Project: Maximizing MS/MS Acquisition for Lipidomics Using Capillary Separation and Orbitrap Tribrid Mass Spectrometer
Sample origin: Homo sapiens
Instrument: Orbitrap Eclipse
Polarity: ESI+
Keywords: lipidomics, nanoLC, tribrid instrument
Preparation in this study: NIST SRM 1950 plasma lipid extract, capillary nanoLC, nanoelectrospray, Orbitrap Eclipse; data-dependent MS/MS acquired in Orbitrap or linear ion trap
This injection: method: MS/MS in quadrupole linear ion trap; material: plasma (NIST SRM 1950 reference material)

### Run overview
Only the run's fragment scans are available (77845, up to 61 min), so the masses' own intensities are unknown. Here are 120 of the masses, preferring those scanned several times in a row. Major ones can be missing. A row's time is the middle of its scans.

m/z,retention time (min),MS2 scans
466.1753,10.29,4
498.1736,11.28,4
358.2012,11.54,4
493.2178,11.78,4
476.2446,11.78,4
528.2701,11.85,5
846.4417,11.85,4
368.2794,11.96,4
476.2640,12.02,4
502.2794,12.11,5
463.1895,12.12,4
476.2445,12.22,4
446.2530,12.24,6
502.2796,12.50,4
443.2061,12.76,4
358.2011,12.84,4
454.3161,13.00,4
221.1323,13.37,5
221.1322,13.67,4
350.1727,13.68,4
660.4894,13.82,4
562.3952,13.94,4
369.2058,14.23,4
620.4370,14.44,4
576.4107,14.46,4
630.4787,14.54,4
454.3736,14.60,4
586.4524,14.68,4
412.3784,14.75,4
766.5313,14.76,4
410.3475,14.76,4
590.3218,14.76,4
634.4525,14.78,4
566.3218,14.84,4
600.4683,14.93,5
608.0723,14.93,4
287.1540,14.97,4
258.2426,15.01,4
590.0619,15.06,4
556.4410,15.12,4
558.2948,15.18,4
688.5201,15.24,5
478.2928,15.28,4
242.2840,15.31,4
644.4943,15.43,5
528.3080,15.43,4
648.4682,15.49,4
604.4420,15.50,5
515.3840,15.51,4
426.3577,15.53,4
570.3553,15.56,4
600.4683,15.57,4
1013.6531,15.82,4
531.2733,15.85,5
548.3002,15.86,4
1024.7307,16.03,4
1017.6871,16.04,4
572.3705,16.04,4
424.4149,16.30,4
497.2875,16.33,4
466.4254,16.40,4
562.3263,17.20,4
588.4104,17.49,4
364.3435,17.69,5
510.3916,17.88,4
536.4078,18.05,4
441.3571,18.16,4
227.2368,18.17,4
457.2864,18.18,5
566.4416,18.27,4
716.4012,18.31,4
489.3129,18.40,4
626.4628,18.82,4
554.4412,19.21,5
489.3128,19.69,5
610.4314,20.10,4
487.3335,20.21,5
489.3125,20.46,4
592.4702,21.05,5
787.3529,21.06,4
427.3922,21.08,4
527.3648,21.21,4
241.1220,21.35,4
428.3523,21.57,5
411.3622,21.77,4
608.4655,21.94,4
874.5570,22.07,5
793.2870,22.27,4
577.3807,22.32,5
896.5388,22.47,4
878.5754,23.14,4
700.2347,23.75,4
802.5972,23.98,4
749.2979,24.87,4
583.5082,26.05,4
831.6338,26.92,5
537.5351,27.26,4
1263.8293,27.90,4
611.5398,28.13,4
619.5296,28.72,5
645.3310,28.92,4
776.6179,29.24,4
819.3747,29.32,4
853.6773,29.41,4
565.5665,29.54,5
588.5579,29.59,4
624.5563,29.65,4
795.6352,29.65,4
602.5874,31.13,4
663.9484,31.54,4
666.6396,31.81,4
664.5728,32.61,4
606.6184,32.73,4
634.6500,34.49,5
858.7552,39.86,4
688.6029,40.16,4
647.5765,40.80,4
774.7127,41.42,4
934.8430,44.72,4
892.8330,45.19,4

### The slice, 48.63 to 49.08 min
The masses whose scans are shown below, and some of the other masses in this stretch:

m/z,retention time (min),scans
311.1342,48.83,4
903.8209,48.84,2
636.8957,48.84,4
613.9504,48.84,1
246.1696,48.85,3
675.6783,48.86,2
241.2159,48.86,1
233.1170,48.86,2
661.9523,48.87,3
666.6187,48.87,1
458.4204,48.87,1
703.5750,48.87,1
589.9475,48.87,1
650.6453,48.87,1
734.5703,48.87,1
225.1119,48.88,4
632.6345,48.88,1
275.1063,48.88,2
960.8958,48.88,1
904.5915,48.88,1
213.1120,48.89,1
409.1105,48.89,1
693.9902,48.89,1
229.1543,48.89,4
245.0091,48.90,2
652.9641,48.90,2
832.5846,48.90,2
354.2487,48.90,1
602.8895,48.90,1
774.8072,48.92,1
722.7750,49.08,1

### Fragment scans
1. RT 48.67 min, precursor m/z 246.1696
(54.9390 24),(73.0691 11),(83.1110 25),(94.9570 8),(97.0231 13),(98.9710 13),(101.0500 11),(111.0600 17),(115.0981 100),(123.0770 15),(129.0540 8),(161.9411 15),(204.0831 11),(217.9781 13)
Ion formula probably C12H24NO4+. Much of the strong signal is not assigned to this ion.

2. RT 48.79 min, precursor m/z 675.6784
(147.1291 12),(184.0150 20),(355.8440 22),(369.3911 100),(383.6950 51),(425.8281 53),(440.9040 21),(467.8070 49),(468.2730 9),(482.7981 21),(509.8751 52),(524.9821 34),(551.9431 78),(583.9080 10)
Likely inorganic or metal-containing ion. (p = 0.65)

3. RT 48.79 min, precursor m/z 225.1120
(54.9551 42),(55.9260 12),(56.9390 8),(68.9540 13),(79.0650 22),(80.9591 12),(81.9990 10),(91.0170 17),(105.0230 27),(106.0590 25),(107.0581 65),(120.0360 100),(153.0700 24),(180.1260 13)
Composition C12H17O4+; not identified further. This scan alone may not settle the call. Much of the strong signal is not assigned to this ion.

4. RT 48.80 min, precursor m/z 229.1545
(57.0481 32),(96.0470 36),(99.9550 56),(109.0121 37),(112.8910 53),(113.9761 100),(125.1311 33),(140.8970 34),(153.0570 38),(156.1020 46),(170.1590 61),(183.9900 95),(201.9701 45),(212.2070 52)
Ion formula probably C11H21N2O3+. This scan alone may not settle the call. Much of the strong signal is not assigned to this ion.

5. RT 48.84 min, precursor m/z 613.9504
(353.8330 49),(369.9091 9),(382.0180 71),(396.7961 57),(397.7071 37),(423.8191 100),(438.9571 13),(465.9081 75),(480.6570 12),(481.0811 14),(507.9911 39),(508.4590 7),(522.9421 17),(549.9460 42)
Likely inorganic or metal-containing ion. (p = 0.65)

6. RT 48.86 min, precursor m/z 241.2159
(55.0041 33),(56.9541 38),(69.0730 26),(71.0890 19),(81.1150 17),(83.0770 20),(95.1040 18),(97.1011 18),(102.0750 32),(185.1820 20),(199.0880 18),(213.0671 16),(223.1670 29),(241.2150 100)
Ion formula probably C15H29O2+. This scan alone may not settle the call. Much of the strong signal is not assigned to this ion.

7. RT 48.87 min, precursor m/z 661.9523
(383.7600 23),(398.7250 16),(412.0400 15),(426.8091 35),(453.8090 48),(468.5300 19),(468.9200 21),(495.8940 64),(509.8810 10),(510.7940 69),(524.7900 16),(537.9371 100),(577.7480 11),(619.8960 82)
Likely inorganic or metal-containing ion. (p = 0.65)

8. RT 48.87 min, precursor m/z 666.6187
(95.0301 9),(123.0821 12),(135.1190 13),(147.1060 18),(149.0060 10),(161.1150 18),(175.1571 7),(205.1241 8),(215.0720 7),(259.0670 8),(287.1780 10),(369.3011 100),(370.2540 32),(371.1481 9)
Ion formula probably C45H80NO2+.

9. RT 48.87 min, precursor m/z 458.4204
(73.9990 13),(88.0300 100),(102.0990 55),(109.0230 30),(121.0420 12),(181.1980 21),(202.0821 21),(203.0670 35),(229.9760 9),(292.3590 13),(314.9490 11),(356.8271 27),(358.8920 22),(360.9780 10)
Ion formula probably C27H56NO4+. Much of the strong signal is not assigned to this ion.

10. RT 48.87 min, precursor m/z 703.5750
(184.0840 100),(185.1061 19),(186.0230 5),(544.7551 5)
Ion formula probably C39H80N2O6P+. (p = 0.66).
Assigned peaks:
  185.1061 C12H13N2+
  184.0840 C8H12N2O3+•

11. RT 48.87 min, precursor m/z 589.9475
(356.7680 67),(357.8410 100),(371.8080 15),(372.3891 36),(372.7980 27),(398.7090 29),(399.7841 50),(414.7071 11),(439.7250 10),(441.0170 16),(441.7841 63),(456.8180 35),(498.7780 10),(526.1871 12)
Likely inorganic or metal-containing ion. (p = 0.65)

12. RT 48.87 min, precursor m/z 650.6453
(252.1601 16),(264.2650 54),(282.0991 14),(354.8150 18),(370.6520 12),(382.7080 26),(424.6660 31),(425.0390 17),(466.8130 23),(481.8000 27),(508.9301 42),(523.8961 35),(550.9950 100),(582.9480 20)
Ion formula probably C42H84NO3+. Much of the strong signal is not assigned to this ion.

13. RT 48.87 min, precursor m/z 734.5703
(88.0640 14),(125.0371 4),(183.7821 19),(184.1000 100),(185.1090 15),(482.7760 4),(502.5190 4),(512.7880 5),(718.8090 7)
Ion formula probably C40H81NO8P+. (p = 0.87) Likely class: Glycerophospholipids.

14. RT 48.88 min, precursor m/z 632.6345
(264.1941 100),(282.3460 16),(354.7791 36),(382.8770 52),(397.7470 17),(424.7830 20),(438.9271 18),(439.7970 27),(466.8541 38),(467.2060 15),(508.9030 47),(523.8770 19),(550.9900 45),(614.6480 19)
Ion formula probably C42H82NO2+. Much of the strong signal is not assigned to this ion.

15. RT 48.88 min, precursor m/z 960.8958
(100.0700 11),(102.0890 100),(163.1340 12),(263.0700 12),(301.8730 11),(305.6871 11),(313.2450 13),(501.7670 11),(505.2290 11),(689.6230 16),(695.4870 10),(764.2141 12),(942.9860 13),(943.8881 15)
Ion formula probably C61H118NO6+.

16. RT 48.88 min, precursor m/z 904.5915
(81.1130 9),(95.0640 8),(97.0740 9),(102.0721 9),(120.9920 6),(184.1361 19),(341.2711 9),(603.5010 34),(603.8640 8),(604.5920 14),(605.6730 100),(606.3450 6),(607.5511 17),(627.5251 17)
Ion formula probably C47H87NO13P+.

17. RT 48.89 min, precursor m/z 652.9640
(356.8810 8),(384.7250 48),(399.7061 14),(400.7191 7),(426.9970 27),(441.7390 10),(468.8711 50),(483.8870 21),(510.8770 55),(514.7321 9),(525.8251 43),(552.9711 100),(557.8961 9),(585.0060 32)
Likely inorganic or metal-containing ion. (p = 0.65)

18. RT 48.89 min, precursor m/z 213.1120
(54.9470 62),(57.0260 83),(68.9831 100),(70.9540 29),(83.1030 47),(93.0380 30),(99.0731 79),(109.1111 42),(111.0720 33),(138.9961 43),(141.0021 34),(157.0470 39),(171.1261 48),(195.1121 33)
Ion formula probably C11H17O4+. Much of the strong signal is not assigned to this ion.

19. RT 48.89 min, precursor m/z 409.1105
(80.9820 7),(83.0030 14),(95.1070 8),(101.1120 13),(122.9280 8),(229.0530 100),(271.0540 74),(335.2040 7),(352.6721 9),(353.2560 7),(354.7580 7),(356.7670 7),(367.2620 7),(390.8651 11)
Tentative formulas, best first: C23H21O5S+, score 0.19. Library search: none.

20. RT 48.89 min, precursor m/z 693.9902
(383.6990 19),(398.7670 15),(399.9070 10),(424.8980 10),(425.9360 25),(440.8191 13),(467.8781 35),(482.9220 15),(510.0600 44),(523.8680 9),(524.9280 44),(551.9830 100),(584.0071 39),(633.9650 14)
Likely inorganic or metal-containing ion. (p = 0.65)

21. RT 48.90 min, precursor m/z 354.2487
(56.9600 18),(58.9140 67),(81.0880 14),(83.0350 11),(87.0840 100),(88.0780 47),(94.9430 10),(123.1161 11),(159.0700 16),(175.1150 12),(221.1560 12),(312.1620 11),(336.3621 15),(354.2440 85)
No formula scored well. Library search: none.

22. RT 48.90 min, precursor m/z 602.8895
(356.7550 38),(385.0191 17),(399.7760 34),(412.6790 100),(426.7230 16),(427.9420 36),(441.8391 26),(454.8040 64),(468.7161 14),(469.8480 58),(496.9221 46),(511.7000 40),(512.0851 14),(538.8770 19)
Likely inorganic or metal-containing ion. (p = 0.65)

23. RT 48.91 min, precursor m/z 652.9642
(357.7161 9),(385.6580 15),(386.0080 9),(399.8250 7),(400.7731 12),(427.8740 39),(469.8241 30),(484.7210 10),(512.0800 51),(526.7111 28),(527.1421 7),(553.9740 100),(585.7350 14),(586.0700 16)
Likely inorganic or metal-containing ion. (p = 0.65)

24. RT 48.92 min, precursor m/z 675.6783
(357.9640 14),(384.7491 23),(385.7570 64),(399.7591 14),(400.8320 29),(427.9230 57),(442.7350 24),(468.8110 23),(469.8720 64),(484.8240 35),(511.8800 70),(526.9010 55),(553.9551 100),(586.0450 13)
Likely inorganic or metal-containing ion. (p = 0.65)

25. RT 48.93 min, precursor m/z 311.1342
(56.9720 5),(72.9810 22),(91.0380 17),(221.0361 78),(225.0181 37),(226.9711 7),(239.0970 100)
Likely siloxane background ion. This scan alone may not settle the call. (p = 0.93)

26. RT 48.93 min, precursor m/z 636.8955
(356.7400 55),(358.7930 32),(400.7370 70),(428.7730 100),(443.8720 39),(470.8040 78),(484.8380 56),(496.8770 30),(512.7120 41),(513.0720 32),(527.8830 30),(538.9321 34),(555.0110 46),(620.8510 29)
Likely inorganic or metal-containing ion. (p = 0.65)

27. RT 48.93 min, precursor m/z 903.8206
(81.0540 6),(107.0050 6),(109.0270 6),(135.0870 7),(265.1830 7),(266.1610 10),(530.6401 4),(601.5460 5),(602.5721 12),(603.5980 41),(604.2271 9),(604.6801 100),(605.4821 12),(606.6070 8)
Ion formula probably C57H108NO6+. What was isolated is the M+1 isotope of that ion.

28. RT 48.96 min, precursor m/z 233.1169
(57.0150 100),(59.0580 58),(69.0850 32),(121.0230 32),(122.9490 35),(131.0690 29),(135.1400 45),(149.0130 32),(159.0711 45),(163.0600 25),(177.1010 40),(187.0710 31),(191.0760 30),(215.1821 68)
Precursor loses H3PO4 to 135.1400. No formula scored well. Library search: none.

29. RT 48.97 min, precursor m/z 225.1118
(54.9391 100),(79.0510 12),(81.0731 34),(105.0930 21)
Composition C12H17O4+; not identified further. This scan alone may not settle the call. Much of the strong signal is not assigned to this ion.

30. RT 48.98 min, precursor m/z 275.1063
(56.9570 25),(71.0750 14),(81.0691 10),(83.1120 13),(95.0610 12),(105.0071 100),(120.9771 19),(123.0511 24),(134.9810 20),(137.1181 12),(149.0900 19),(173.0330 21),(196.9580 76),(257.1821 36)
No formula scored well. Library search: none.

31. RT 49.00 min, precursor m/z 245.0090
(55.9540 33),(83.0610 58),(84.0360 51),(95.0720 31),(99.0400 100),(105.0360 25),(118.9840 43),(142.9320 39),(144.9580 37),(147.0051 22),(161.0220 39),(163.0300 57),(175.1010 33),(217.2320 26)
No formula scored well. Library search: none.

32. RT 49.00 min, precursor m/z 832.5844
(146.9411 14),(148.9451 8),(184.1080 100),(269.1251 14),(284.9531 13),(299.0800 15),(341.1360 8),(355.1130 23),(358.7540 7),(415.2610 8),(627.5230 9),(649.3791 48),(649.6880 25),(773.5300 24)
Ion formula probably C48H83NO8P+. This scan alone may not settle the call.

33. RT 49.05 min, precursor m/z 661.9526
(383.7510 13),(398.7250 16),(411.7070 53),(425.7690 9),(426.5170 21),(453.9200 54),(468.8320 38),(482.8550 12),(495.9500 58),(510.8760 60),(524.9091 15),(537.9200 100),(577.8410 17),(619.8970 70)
Likely inorganic or metal-containing ion. (p = 0.65)

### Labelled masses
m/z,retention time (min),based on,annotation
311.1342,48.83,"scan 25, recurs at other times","probably a siloxane background ion (perhaps background, or a peak's tail)"
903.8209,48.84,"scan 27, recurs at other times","perhaps an isotope peak of C57H108NO6+ (perhaps background, or a peak's tail)"
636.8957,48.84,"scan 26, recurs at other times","probably an inorganic or metal-containing ion (perhaps background, or a peak's tail)"
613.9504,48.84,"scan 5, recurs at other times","probably an inorganic or metal-containing ion (perhaps background, or a peak's tail)"
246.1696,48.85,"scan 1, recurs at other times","tentatively C12H24NO4+ (the spectrum may be mixed) (perhaps background, or a peak's tail)"
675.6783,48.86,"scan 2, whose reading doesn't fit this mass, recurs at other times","no label (perhaps background, or a peak's tail)"
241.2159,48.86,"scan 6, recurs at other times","tentatively C15H29O2+ (the spectrum may be mixed) (perhaps background, or a peak's tail)"
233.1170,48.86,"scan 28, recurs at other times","no label (perhaps background, or a peak's tail)"
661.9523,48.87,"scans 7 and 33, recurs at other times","probably an inorganic or metal-containing ion (perhaps background, or a peak's tail)"
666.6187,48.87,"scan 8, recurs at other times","tentatively C45H80NO2+ (perhaps background, or a peak's tail)"
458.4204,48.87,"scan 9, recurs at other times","tentatively C27H56NO4+ (the spectrum may be mixed) (perhaps background, or a peak's tail)"
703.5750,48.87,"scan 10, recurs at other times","tentatively C39H80N2O6P+ (perhaps background, or a peak's tail)"
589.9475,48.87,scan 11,probably an inorganic or metal-containing ion
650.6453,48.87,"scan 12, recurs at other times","tentatively C42H84NO3+ (the spectrum may be mixed) (perhaps background, or a peak's tail)"
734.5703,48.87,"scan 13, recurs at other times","tentatively C40H81NO8P+ (perhaps background, or a peak's tail)"
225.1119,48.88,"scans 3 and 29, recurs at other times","probably C12H17O4+ (the spectrum may be mixed) (perhaps background, or a peak's tail)"
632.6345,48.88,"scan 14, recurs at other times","tentatively C42H82NO2+ (the spectrum may be mixed) (perhaps background, or a peak's tail)"
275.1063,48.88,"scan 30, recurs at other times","no label (perhaps background, or a peak's tail)"
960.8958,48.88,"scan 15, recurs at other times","tentatively C61H118NO6+ (perhaps background, or a peak's tail)"
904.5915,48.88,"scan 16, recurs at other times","tentatively C47H87NO13P+ (perhaps background, or a peak's tail)"
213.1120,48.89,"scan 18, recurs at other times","tentatively C11H17O4+ (the spectrum may be mixed) (perhaps background, or a peak's tail)"
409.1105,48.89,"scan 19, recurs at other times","no label (perhaps background, or a peak's tail)"
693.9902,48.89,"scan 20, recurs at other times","probably an inorganic or metal-containing ion (perhaps background, or a peak's tail)"
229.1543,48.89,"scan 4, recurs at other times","tentatively C11H21N2O3+ (the spectrum may be mixed) (perhaps background, or a peak's tail)"
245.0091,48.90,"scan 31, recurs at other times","no label (perhaps background, or a peak's tail)"
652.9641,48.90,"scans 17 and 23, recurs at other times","probably an inorganic or metal-containing ion (perhaps background, or a peak's tail)"
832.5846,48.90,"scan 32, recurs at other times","tentatively C48H83NO8P+ (perhaps background, or a peak's tail)"
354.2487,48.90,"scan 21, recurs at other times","no label (perhaps background, or a peak's tail)"
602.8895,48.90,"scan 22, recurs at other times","probably an inorganic or metal-containing ion (perhaps background, or a peak's tail)"
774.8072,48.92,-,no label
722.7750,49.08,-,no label